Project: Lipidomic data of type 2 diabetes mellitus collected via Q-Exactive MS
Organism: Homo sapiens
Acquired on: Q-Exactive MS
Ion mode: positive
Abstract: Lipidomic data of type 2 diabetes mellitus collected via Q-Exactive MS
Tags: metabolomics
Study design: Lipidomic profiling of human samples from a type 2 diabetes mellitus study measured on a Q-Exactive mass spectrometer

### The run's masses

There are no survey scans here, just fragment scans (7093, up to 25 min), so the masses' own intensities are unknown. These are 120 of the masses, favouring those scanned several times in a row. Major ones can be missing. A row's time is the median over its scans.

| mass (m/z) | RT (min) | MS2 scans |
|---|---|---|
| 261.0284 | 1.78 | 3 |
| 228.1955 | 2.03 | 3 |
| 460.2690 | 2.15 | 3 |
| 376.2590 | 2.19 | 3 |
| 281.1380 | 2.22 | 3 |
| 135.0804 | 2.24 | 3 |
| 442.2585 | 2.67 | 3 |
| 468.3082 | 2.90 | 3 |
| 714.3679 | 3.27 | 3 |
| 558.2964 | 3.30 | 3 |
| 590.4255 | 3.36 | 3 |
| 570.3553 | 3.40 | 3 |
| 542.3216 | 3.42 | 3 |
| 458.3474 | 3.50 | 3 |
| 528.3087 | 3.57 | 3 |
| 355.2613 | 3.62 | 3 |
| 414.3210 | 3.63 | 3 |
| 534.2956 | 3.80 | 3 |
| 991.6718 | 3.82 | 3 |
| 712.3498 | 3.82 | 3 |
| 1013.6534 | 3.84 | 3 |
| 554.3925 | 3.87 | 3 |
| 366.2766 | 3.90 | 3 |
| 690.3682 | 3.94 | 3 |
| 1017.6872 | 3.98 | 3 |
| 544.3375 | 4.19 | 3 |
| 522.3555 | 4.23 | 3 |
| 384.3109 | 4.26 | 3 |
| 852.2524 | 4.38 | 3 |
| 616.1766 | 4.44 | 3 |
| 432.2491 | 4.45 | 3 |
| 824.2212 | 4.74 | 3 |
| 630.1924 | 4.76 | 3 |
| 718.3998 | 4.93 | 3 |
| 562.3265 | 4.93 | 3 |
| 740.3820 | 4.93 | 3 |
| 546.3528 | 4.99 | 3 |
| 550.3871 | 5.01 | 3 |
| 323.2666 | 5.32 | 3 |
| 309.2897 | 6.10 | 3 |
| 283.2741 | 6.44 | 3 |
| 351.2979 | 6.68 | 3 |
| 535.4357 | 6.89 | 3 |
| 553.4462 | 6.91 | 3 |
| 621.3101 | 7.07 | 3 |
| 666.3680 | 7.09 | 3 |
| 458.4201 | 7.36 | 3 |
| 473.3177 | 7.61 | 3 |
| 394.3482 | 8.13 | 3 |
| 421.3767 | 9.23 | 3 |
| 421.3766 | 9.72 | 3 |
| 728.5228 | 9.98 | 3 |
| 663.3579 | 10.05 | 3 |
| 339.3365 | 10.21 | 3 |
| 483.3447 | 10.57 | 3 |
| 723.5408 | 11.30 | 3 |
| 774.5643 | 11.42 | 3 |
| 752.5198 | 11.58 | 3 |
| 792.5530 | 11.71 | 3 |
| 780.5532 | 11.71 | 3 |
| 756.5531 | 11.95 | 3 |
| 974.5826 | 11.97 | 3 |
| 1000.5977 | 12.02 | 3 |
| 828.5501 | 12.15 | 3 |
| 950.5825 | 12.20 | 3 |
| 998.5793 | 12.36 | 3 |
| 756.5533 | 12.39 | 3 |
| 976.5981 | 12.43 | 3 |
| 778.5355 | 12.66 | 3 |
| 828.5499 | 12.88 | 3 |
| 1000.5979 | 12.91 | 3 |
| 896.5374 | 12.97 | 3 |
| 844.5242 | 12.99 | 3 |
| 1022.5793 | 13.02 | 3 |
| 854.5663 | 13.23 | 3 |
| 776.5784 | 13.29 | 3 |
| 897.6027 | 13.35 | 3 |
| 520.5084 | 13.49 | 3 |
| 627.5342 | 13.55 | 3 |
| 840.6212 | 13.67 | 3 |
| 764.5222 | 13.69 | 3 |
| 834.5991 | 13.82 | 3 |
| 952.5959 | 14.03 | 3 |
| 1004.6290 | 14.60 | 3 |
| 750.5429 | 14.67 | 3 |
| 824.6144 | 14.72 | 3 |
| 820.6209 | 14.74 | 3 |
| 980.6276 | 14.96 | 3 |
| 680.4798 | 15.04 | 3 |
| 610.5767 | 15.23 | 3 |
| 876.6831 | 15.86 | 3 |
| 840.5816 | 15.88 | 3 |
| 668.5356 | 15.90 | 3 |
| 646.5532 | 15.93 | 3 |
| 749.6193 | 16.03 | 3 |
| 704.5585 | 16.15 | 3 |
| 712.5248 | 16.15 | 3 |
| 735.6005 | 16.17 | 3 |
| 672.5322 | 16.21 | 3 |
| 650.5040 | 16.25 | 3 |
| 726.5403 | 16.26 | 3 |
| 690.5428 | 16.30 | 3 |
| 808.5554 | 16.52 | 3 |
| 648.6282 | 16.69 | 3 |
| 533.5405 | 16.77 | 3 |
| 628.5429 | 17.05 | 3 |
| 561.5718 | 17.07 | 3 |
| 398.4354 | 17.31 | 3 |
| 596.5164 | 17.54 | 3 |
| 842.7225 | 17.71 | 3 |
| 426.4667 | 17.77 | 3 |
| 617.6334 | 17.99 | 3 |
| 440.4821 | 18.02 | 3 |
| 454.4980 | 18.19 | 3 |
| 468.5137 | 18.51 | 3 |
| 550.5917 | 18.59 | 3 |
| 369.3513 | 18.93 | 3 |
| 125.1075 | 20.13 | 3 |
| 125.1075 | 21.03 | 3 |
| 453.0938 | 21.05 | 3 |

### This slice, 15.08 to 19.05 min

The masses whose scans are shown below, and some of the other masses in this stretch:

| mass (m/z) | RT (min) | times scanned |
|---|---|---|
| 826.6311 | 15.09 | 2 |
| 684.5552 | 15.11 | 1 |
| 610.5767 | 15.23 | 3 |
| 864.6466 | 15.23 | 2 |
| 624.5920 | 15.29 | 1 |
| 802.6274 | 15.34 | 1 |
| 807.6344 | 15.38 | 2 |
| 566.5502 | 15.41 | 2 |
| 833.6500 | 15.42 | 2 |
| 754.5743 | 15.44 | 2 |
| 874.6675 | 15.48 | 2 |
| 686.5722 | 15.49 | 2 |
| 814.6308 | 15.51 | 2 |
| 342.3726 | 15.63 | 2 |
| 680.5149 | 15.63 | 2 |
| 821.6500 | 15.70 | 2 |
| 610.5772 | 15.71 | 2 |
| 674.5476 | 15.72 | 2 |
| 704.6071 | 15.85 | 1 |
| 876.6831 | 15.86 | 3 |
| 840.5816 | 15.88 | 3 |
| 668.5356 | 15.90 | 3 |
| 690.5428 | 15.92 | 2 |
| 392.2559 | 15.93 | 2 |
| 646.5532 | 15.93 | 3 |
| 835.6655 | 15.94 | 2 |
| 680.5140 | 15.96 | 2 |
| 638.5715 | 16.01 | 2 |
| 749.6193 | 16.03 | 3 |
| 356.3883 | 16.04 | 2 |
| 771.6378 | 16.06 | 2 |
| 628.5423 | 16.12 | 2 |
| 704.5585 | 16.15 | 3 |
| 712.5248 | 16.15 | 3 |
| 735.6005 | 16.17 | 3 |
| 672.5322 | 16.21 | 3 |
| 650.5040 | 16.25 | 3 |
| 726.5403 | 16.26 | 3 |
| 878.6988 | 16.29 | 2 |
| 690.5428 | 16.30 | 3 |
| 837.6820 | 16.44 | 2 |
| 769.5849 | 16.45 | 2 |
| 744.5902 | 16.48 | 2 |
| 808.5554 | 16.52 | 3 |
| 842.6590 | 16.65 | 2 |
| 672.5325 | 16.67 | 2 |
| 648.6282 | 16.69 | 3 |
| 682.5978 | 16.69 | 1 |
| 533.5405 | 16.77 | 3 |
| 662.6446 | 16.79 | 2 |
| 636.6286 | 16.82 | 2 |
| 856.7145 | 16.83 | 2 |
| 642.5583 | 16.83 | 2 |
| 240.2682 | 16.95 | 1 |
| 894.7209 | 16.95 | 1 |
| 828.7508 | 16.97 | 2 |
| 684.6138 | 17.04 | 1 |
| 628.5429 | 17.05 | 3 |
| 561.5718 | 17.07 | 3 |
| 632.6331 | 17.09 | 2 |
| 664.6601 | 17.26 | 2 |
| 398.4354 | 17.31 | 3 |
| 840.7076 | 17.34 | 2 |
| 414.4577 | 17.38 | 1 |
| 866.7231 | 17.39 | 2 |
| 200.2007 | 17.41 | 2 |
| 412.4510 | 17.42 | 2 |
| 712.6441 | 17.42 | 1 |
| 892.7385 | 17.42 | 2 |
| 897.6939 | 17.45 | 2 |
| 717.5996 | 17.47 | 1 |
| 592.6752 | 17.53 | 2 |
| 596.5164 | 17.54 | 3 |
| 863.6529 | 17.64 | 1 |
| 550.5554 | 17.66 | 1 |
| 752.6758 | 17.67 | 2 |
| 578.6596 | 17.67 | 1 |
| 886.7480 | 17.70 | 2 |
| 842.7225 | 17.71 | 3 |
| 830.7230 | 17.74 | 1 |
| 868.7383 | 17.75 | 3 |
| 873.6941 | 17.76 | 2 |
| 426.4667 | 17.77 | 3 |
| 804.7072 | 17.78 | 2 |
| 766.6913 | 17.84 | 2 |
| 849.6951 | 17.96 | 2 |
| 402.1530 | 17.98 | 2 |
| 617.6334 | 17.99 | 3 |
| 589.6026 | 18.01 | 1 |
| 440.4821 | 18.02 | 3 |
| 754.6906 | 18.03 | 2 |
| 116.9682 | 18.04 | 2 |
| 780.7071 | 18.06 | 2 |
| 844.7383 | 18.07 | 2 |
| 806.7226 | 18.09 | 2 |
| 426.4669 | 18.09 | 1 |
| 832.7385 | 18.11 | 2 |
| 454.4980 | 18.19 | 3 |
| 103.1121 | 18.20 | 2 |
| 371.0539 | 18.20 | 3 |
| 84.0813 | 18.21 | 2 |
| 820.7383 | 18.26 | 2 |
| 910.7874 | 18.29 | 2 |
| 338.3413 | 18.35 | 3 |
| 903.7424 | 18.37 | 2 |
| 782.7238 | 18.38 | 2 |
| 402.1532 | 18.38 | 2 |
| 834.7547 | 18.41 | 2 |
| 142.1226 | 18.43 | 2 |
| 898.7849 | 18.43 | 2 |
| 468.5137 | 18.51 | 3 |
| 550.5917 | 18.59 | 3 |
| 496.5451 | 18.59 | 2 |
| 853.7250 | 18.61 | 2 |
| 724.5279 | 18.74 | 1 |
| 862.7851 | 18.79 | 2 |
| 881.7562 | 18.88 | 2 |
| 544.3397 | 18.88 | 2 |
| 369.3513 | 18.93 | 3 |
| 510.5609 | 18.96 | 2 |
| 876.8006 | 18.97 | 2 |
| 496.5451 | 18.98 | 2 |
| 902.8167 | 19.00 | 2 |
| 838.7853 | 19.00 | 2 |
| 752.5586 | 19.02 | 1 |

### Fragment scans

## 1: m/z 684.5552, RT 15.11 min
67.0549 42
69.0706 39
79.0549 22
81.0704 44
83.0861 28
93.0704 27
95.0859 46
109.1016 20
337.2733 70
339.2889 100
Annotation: diacylglycerol; DG 40:7; C43H70O5; [M+NH4]+.
Peaks: m/z 67.0549 C5H7+; m/z 69.0706 C5H9+; m/z 79.0549 C6H7+; m/z 81.0704 C6H9+; m/z 83.0861 C6H11+; m/z 93.0704 C7H9+; m/z 95.0859 C7H11+; m/z 109.1016 C8H13+

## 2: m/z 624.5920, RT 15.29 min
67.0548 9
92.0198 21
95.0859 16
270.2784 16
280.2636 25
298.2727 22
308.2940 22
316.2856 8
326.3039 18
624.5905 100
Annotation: Low-mass fragments fit 95.0859 C7H11+, 67.0548 C5H7+. No confident formula. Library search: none.

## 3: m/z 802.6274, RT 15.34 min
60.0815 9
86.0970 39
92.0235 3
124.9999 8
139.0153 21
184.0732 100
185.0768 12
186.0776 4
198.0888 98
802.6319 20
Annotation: C45H89NO8P+; most likely C45H88NO8P as [M+H]+. No structure assigned. Confidence 0.99. Likely class: Glycerophospholipids.
Chance of each structure for C45H89NO8P [M]+: CCCCCCCCC=CCCCCCCCC(=O)OC(COC(=O)CCCCCCCCCCCCCCCCC)COP(=O)(OC)OCC[N+](C)(C)C (in silico): 0.11; something else: 0.89
Peaks: m/z 60.0815 C3H10N+; m/z 86.0970 C5H12N+; m/z 124.9999 C2H6O4P+; m/z 139.0153 C3H8O4P+; m/z 184.0732 C5H15NO4P+; m/z 198.0888 C6H17NO4P+; m/z 802.6319 C45H89NO8P+ (precursor)

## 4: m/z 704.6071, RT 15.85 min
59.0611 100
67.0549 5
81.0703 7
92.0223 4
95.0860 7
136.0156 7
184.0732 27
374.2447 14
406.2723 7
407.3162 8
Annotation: Low-mass fragments fit 95.0860 C7H11+, 81.0703 C6H9+, 67.0549 C5H7+. No confident formula. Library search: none.

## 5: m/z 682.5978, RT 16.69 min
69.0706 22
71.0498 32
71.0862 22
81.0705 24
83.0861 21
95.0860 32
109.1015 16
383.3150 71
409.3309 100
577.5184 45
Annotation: [M+NH4]+ of TG 38:1, C41H76O6 (rule-based lipid annotation).
Peaks: m/z 69.0706 C5H9+; m/z 71.0498 C4H7O+; m/z 71.0862 C5H11+; m/z 81.0705 C6H9+; m/z 83.0861 C6H11+; m/z 95.0860 C7H11+; m/z 109.1015 C8H13+

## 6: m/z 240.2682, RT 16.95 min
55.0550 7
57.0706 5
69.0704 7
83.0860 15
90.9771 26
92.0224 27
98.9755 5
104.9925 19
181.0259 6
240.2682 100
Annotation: Composition C16H34N+; not identified further. A better scan would help confirm this.

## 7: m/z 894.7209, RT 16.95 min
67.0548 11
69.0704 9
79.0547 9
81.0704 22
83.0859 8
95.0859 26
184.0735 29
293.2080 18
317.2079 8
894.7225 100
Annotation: Low-mass fragments fit 95.0859 C7H11+, 83.0859 C6H11+, 81.0704 C6H9+, 79.0547 C6H7+, 69.0704 C5H9+, 67.0548 C5H7+. No confident formula. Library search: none.

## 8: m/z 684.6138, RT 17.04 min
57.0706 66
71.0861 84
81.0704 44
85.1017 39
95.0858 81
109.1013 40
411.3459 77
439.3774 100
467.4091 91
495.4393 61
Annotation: Lipid: TG 38:0 (C41H78O6, [M+NH4]+).
Peaks: m/z 57.0706 C4H9+; m/z 71.0861 C5H11+; m/z 81.0704 C6H9+; m/z 85.1017 C6H13+; m/z 95.0858 C7H11+; m/z 109.1013 C8H13+

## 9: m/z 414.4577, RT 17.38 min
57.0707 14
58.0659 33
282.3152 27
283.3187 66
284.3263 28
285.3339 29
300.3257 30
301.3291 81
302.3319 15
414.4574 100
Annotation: Best ion formula, uncertain: C27H58NO+. What was isolated is the M+2 isotope of that ion.

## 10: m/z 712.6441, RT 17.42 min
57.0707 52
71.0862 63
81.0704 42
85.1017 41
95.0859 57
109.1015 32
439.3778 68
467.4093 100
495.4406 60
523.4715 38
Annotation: Lipid: TG 40:0 (C43H82O6, [M+NH4]+).
Peaks: m/z 57.0707 C4H9+; m/z 71.0862 C5H11+; m/z 81.0704 C6H9+; m/z 85.1017 C6H13+; m/z 95.0859 C7H11+; m/z 109.1015 C8H13+; m/z 467.4093 C29H55O4+; m/z 495.4406 C31H59O4+

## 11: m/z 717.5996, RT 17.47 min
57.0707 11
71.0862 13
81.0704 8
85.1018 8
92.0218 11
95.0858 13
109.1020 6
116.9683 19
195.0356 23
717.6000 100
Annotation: Appears at about the same time as scan 10, and together they fit one molecule, C43H82O6, as [M+NH4]+ there and [M+Na]+ here. So this ion is probably C43H82NaO6+.
Peaks: m/z 57.0707 C4H9+; m/z 71.0862 C5H11+; m/z 81.0704 C6H9+; m/z 85.1018 C6H13+; m/z 95.0858 C7H11+; m/z 109.1020 C8H13+; m/z 717.6000 C43H82NaO6+ (precursor)

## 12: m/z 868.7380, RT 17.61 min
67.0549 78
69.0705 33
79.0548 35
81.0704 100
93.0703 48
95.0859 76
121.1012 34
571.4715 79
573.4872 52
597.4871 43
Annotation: Lipid: TG 52:6 (C55H94O6, [M+NH4]+).
Peaks: m/z 67.0549 C5H7+; m/z 69.0705 C5H9+; m/z 79.0548 C6H7+; m/z 81.0704 C6H9+; m/z 93.0703 C7H9+; m/z 95.0859 C7H11+; m/z 121.1012 C9H13+

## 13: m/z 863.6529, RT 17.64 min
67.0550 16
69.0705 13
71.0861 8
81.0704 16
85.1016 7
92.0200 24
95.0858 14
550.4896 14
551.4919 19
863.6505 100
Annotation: Best ion formula, uncertain: C53H92KO6+. Another ion of the same compound would help confirm this. Confidence 0.70.
Peaks: m/z 67.0550 C5H7+; m/z 69.0705 C5H9+; m/z 71.0861 C5H11+; m/z 81.0704 C6H9+; m/z 85.1016 C6H13+; m/z 95.0858 C7H11+; m/z 550.4896 C37H67K+•; m/z 863.6505 C53H92KO6+ (precursor)

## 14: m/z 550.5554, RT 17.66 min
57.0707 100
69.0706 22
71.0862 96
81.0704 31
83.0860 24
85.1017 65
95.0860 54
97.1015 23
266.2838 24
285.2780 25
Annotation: Composition C36H72NO2+; not identified further. Confidence 0.94.
Peaks: m/z 57.0707 C4H9+; m/z 69.0706 C5H9+; m/z 71.0862 C5H11+; m/z 81.0704 C6H9+; m/z 83.0860 C6H11+; m/z 85.1017 C6H13+; m/z 95.0860 C7H11+; m/z 97.1015 C7H13+

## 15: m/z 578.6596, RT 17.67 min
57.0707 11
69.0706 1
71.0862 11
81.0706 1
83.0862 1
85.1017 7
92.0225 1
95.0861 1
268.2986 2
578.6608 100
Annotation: Composition C40H84N+; not identified further. Confidence 0.99.
Peaks: m/z 57.0707 C4H9+; m/z 69.0706 C5H9+; m/z 71.0862 C5H11+; m/z 83.0862 C6H11+; m/z 85.1017 C6H13+; m/z 578.6608 C40H84N+ (precursor)

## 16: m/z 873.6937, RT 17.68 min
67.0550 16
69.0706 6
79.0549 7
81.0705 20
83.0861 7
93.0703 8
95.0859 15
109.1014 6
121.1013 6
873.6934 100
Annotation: Elutes with scan 12, and the two masses fit one molecule, C55H94O6, as [M+NH4]+ there and [M+Na]+ here. That would make the ion C55H94NaO6+.
Peaks: m/z 67.0550 C5H7+; m/z 69.0706 C5H9+; m/z 79.0549 C6H7+; m/z 81.0705 C6H9+; m/z 83.0861 C6H11+; m/z 93.0703 C7H9+; m/z 95.0859 C7H11+; m/z 109.1014 C8H13+; m/z 121.1013 C9H13+; m/z 873.6934 C55H94NaO6+ (precursor)

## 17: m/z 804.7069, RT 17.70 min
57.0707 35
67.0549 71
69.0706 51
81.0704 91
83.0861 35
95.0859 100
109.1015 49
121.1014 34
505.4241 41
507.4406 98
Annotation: Level 3: TG 47:3 | C50H90O6 | [M+NH4]+. Only the total of carbons and double bonds is known.
Peaks: m/z 57.0707 C4H9+; m/z 67.0549 C5H7+; m/z 69.0706 C5H9+; m/z 81.0704 C6H9+; m/z 83.0861 C6H11+; m/z 95.0859 C7H11+; m/z 109.1015 C8H13+; m/z 121.1014 C9H13+; m/z 507.4406 C32H59O4+

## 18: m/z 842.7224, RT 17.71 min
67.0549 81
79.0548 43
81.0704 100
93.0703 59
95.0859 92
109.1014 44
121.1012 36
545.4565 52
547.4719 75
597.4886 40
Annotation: triacylglycerol; TG 50:5; C53H92O6; [M+NH4]+.
Peaks: m/z 67.0549 C5H7+; m/z 79.0548 C6H7+; m/z 81.0704 C6H9+; m/z 93.0703 C7H9+; m/z 95.0859 C7H11+; m/z 109.1014 C8H13+; m/z 121.1012 C9H13+; m/z 545.4565 C35H61O4+; m/z 547.4719 C35H63O4+; m/z 597.4886 C39H65O4+

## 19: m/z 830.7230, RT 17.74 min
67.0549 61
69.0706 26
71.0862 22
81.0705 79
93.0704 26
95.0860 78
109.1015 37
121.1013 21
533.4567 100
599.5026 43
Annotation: [M+NH4]+ of TG 49:4, C52H92O6 (rule-based lipid annotation).
Peaks: m/z 67.0549 C5H7+; m/z 69.0706 C5H9+; m/z 71.0862 C5H11+; m/z 81.0705 C6H9+; m/z 93.0704 C7H9+; m/z 95.0860 C7H11+; m/z 109.1015 C8H13+; m/z 121.1013 C9H13+; m/z 533.4567 C34H61O4+

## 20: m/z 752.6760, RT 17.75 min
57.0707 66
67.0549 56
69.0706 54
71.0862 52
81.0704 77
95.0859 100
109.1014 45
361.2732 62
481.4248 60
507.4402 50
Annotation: triacylglycerol; TG 43:1; C46H86O6; [M+NH4]+.
Peaks: m/z 57.0707 C4H9+; m/z 67.0549 C5H7+; m/z 69.0706 C5H9+; m/z 71.0862 C5H11+; m/z 81.0704 C6H9+; m/z 95.0859 C7H11+; m/z 109.1014 C8H13+; m/z 481.4248 C30H57O4+

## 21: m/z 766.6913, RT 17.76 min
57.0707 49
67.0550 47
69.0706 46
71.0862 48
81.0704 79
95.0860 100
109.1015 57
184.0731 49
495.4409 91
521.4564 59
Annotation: Formula only (level 4): ion C47H92NO6+; adduct uncertain.
Peaks: m/z 57.0707 C4H9+; m/z 67.0550 C5H7+; m/z 69.0706 C5H9+; m/z 71.0862 C5H11+; m/z 81.0704 C6H9+; m/z 95.0860 C7H11+; m/z 109.1015 C8H13+; m/z 495.4409 C31H59O4+; m/z 521.4564 C33H61O4+

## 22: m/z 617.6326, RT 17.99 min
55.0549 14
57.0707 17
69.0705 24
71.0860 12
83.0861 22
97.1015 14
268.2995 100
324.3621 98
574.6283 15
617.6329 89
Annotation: Best ion formula, uncertain: C41H81N2O+.

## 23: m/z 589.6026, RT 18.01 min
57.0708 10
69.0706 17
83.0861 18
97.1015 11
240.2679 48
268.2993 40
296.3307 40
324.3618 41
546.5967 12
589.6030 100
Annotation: Low-mass fragments fit 97.1015 C7H13+, 83.0861 C6H11+, 69.0706 C5H9+. No confident formula. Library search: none.

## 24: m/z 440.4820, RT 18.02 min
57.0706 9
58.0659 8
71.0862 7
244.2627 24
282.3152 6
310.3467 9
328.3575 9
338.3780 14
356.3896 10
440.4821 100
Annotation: Composition C29H62NO+; not identified further. Confidence 0.99.
Peaks: m/z 57.0706 C4H9+; m/z 58.0659 C3H8N+; m/z 71.0862 C5H11+; m/z 310.3467 C21H44N+; m/z 328.3575 C21H46NO+; m/z 338.3780 C23H48N+; m/z 356.3896 C23H50NO+ (loss of C6H12); m/z 440.4821 C29H62NO+ (precursor)

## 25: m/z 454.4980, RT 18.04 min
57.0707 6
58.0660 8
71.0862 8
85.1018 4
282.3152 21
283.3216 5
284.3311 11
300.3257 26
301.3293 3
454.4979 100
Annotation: Composition C30H64NO+; not identified further.

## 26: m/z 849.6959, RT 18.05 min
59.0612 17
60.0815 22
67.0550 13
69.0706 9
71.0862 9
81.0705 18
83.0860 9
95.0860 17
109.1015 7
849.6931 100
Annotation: Best ion formula, uncertain: C53H94NaO6+. Confidence 0.68.
Peaks: m/z 67.0550 C5H7+; m/z 69.0706 C5H9+; m/z 71.0862 C5H11+; m/z 81.0705 C6H9+; m/z 83.0860 C6H11+; m/z 95.0860 C7H11+; m/z 109.1015 C8H13+; m/z 849.6931 C53H94NaO6+ (precursor)

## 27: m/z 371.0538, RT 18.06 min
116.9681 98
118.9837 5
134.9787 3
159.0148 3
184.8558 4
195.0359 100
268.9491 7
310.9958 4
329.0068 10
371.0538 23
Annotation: Reads as metal adduct ion. Confidence 0.78.

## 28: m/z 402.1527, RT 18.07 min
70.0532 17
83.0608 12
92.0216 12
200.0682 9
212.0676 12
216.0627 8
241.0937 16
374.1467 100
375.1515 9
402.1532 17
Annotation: Low-mass fragments fit 83.0608 C4H7N2+. Ranked ion formulas (unconfirmed): C15H22ClN9NaO+ 0.63. If right, neutral C15H22ClN9O, [M+Na]+. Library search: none.

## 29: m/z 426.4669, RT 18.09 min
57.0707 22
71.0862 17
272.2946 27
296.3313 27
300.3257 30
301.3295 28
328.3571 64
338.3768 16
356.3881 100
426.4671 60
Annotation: C28H60NO+; most likely C28H59NO as [M+H]+. No structure assigned.

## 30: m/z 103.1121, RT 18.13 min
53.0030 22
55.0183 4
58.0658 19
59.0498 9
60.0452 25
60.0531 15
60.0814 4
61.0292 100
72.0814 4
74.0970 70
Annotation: Low-mass fragments fit 74.0970 C4H12N+, 59.0498 C3H7O+, 58.0658 C3H8N+. No confident formula. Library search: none.

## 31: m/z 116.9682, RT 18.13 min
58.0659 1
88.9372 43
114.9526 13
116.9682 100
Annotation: Reads as inorganic or metal-containing ion. Confidence 0.80.

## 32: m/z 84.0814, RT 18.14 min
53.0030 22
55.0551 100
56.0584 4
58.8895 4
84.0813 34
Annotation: Best ion formula, uncertain: C5H10N+. Confidence 0.85.
Peaks: m/z 55.0551 C4H7+ (loss of CH3N); m/z 84.0813 C5H10N+ (precursor)

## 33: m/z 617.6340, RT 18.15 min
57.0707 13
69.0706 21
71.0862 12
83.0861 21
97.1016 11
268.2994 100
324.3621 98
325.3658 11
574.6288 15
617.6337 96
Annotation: Best ion formula, uncertain: C41H81N2O+.

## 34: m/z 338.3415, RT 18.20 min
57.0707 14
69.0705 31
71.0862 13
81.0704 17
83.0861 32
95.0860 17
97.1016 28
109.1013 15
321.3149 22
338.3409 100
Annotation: C22H44NO+; most likely C22H43NO as [M+H]+. No structure assigned. Confidence 0.94.
Peaks: m/z 57.0707 C4H9+; m/z 69.0705 C5H9+; m/z 71.0862 C5H11+; m/z 81.0704 C6H9+; m/z 83.0861 C6H11+; m/z 95.0860 C7H11+; m/z 97.1016 C7H13+; m/z 109.1013 C8H13+; m/z 338.3409 C22H44NO+ (precursor)

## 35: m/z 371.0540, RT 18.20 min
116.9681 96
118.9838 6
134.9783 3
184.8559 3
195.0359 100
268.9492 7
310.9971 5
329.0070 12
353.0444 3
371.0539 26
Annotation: Reads as metal adduct ion. Confidence 0.78.

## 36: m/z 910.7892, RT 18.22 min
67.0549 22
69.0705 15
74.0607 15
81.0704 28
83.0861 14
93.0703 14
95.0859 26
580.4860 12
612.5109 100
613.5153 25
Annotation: C58H104NO6+; most likely C58H100O6 as [M+NH4]+. No structure assigned. A better scan would help confirm this. Confidence 0.87.
Peaks: m/z 67.0549 C5H7+; m/z 69.0705 C5H9+; m/z 81.0704 C6H9+; m/z 83.0861 C6H11+; m/z 93.0703 C7H9+; m/z 95.0859 C7H11+; m/z 580.4860 C39H64O3+•; m/z 612.5109 C40H68O4+•

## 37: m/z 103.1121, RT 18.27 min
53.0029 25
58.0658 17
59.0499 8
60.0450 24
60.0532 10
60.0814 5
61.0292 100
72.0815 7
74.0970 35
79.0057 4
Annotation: Low-mass fragments fit 74.0970 C4H12N+, 72.0815 C4H10N+. No confident formula. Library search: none.

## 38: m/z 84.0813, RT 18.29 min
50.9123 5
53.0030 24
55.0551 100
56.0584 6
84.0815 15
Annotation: Best ion formula, uncertain: C5H10N+. Confidence 0.85.
Peaks: m/z 55.0551 C4H7+ (loss of CH3N); m/z 84.0815 C5H10N+ (precursor)

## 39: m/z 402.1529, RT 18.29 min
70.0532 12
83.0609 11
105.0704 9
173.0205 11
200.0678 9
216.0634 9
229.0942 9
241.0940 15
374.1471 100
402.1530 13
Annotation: Low-mass fragments fit 105.0704 C8H9+, 83.0609 C4H7N2+. Ranked ion formulas (unconfirmed): C15H22ClN9NaO+ 0.34. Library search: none.

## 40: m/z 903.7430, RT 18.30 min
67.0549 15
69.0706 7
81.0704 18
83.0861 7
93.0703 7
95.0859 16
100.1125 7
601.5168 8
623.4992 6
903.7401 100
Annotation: Best ion formula, uncertain: C57H100NaO6+. Confidence 0.70.
Peaks: m/z 67.0549 C5H7+; m/z 69.0706 C5H9+; m/z 81.0704 C6H9+; m/z 83.0861 C6H11+; m/z 93.0703 C7H9+; m/z 95.0859 C7H11+; m/z 601.5168 C37H70NaO4+; m/z 903.7401 C57H100NaO6+ (precursor)

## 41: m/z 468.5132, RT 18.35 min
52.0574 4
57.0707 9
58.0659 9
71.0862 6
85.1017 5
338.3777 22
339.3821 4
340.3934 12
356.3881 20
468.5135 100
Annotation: C31H66NO+; most likely C31H66NO as [M]+. No structure assigned.

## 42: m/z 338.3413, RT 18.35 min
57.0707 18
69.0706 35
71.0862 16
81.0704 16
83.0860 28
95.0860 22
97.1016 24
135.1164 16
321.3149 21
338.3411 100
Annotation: C22H44NO+; most likely C22H43NO as [M+H]+. No structure assigned. Confidence 0.93. Likely class: Fatty Acyls.
Peaks: m/z 57.0707 C4H9+; m/z 69.0706 C5H9+; m/z 71.0862 C5H11+; m/z 81.0704 C6H9+; m/z 83.0860 C6H11+; m/z 95.0860 C7H11+; m/z 97.1016 C7H13+; m/z 135.1164 C10H15+; m/z 338.3411 C22H44NO+ (precursor)

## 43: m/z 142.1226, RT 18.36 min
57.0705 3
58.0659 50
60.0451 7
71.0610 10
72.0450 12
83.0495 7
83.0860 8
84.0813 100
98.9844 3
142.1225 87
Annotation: C8H16NO+; most likely C8H15NO as [M+H]+. No structure assigned. Confidence 0.72.
Peaks: m/z 58.0659 C3H8N+ (loss of C5H8O); m/z 60.0451 C2H6NO+ (loss of C6H10); m/z 72.0450 C3H6NO+ (loss of C5H10); m/z 83.0495 C5H7O+ (loss of C3H9N); m/z 83.0860 C6H11+ (loss of C2H5NO); m/z 84.0813 C5H10N+ (loss of C3H6O); m/z 142.1225 C8H16NO+ (precursor)

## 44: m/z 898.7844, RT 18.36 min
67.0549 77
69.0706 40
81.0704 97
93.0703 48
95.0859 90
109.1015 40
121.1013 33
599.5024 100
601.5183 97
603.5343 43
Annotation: triacylglycerol; TG 54:5; C57H100O6; [M+NH4]+.
Peaks: m/z 67.0549 C5H7+; m/z 69.0706 C5H9+; m/z 81.0704 C6H9+; m/z 93.0703 C7H9+; m/z 95.0859 C7H11+; m/z 109.1015 C8H13+; m/z 121.1013 C9H13+; m/z 603.5343 C39H71O4+

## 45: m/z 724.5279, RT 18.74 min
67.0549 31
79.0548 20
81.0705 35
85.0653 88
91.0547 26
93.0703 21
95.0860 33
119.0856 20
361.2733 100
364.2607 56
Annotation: Low-mass fragments fit 119.0856 C9H11+, 95.0860 C7H11+, 93.0703 C7H9+, 91.0547 C7H7+, 85.0653 C5H9O+, 81.0705 C6H9+, 79.0548 C6H7+, 67.0549 C5H7+. Commonly read as 91.0547 (benzyl or tropylium), though other structures fit. No confident formula. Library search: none.

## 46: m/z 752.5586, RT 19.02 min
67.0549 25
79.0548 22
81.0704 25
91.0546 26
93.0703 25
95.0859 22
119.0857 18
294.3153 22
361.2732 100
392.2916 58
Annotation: Composition C43H79NO7P+; not identified further. Confidence 0.99.
Peaks: m/z 67.0549 C5H7+; m/z 79.0548 C6H7+; m/z 81.0704 C6H9+; m/z 91.0546 C7H7+; m/z 93.0703 C7H9+; m/z 95.0859 C7H11+; m/z 119.0857 C9H11+

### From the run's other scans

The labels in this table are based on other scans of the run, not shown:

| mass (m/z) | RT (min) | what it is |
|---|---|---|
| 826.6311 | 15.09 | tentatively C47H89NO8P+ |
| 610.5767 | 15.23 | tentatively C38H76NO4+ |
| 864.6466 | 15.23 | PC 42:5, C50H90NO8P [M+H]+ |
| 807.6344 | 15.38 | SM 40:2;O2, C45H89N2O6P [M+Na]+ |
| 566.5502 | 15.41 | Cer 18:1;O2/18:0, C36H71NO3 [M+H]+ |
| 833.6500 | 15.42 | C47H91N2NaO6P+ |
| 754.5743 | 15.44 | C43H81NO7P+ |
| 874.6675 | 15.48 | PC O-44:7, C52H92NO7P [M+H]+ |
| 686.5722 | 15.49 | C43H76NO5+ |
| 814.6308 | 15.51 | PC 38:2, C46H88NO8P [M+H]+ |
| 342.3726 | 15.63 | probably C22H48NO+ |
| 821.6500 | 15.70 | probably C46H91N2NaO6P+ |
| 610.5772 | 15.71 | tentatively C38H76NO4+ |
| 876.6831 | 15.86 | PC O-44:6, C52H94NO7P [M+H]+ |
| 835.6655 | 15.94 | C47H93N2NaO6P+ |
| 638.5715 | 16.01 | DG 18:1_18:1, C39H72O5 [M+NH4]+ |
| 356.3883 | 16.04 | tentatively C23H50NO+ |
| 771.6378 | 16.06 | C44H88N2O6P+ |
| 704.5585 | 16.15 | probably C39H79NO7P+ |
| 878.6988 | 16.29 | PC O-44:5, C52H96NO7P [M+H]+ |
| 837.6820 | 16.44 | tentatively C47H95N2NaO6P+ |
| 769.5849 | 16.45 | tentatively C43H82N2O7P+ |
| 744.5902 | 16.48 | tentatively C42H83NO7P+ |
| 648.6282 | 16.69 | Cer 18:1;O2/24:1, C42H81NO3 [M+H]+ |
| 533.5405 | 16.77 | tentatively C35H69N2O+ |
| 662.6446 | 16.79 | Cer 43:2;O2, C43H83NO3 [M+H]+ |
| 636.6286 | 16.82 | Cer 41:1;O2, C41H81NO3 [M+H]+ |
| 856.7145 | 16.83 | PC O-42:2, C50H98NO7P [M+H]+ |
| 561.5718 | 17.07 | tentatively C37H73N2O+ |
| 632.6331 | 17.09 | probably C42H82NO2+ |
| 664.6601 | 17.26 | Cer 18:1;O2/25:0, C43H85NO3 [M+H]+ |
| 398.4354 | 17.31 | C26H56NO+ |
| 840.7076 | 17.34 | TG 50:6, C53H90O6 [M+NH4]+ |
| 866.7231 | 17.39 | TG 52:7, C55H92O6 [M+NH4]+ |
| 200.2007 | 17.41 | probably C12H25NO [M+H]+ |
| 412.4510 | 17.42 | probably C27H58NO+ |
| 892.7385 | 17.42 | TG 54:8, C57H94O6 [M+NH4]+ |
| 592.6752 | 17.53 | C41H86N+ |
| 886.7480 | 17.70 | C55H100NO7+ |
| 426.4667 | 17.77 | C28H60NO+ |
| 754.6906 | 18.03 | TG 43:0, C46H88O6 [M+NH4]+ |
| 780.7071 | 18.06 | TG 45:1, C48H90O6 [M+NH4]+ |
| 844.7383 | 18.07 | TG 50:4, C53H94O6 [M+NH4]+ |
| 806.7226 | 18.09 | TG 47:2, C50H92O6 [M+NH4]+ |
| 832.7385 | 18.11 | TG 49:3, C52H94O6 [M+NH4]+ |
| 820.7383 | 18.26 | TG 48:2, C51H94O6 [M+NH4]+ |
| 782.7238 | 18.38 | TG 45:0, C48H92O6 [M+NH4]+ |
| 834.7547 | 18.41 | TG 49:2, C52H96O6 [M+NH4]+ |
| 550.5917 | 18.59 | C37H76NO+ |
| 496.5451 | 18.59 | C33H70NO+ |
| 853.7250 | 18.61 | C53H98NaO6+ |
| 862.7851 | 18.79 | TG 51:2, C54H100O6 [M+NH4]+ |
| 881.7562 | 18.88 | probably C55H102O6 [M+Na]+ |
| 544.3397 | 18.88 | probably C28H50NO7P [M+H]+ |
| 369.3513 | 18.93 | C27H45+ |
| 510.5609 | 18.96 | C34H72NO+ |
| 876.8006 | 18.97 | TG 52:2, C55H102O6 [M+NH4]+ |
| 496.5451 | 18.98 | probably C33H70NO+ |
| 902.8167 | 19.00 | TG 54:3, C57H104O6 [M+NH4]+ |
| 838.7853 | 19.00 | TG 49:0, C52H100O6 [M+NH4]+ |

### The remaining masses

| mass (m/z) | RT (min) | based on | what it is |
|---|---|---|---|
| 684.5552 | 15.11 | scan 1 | DG 40:7, C43H70O5 [M+NH4]+ |
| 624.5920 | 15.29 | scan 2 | unlabelled |
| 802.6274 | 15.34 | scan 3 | probably C45H88NO8P [M+H]+ |
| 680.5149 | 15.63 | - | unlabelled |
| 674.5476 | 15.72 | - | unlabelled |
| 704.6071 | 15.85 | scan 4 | unlabelled |
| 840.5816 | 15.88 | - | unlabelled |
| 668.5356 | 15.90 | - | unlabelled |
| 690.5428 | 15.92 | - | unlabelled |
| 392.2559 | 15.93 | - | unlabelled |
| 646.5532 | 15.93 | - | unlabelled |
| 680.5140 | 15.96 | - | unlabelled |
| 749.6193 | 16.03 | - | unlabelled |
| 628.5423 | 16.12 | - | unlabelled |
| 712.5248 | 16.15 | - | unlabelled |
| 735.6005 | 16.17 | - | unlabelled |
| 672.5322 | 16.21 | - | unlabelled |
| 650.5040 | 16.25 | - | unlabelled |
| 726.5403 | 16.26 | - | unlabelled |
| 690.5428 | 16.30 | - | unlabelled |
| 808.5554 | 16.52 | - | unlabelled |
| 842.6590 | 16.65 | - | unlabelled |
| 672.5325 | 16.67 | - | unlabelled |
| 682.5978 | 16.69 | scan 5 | TG 38:1, C41H76O6 [M+NH4]+ |
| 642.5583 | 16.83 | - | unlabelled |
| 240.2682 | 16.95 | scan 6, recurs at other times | probably C16H34N+ (perhaps background, or a peak's tail) |
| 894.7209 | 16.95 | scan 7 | unlabelled |
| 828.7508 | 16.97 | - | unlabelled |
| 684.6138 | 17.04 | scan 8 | TG 38:0, C41H78O6 [M+NH4]+ |
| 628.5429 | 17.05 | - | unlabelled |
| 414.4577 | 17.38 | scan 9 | perhaps an isotope peak of C27H58NO+ |
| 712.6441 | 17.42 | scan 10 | TG 40:0, C43H82O6 [M+NH4]+ |
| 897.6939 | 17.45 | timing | probably [M+Na]+ of the molecule that gives 892.7385 (TG 54:8) |
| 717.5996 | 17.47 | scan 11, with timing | probably [M+Na]+ of the molecule that gives 712.6441 (TG 40:0) |
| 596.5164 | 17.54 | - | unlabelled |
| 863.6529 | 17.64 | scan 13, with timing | probably [M+K]+ of the molecule that gives 842.7225 (TG 50:5) |
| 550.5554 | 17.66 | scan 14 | C36H72NO2+ |
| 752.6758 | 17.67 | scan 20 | TG 43:1, C46H86O6 [M+NH4]+ |
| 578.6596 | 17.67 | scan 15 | C40H84N+ |
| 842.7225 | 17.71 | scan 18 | TG 50:5, C53H92O6 [M+NH4]+ |
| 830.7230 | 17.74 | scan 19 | TG 49:4, C52H92O6 [M+NH4]+ |
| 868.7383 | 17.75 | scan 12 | TG 52:6, C55H94O6 [M+NH4]+ |
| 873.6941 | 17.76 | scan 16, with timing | probably [M+Na]+ of the molecule that gives 868.7383 (TG 52:6) |
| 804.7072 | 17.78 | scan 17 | TG 47:3, C50H90O6 [M+NH4]+ |
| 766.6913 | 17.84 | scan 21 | C47H92NO6+ |
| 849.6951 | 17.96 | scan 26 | tentatively C53H94NaO6+ |
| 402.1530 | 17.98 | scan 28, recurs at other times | unlabelled (perhaps background, or a peak's tail) |
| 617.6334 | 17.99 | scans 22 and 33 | tentatively C41H81N2O+ |
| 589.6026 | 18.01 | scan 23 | unlabelled |
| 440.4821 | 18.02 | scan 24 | C29H62NO+ |
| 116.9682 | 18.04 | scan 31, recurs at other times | probably an inorganic or metal-containing ion (perhaps background, or a peak's tail) |
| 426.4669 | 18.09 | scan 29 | probably C28H59NO [M+H]+ |
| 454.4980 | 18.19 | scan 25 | probably C30H64NO+ |
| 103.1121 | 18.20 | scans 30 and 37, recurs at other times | unlabelled (perhaps background, or a peak's tail) |
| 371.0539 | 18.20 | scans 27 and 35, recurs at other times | probably a metal adduct ion (perhaps background, or a peak's tail) |
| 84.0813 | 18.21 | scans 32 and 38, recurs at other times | tentatively C5H10N+ (perhaps background, or a peak's tail) |
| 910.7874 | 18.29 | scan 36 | probably C58H100O6 [M+NH4]+ |
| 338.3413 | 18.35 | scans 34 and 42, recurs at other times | probably C22H43NO [M+H]+ (perhaps background, or a peak's tail) |
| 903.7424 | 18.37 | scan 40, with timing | probably [M+Na]+ of the molecule that gives 898.7849 (TG 54:5) |
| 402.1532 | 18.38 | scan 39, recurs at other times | unlabelled (perhaps background, or a peak's tail) |
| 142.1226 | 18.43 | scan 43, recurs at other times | probably C8H15NO [M+H]+ (perhaps background, or a peak's tail) |
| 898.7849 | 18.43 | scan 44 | TG 54:5, C57H100O6 [M+NH4]+ |
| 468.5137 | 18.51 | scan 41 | probably C31H66NO [M]+ |
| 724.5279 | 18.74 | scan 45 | unlabelled |
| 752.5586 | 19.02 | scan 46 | C43H79NO7P+ |

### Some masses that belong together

- At 17.42 min, 2 masses probably come from one molecule, TG 40:0 (C43H82O6): 712.6441 [M+NH4]+ and 717.5996 [M+Na]+.
- At 17.42 min, 2 masses probably come from one molecule, TG 54:8 (C57H94O6): 892.7385 [M+NH4]+ and 897.6939 [M+Na]+.
- At 17.71 min, 2 masses probably come from one molecule, TG 50:5 (C53H92O6): 842.7225 [M+NH4]+ and 863.6529 [M+K]+.
- At 17.75 min, 2 masses probably come from one molecule, TG 52:6 (C55H94O6): 868.7383 [M+NH4]+ and 873.6941 [M+Na]+.
- At 18.43 min, 2 masses probably come from one molecule, TG 54:5 (C57H100O6): 898.7849 [M+NH4]+ and 903.7424 [M+Na]+.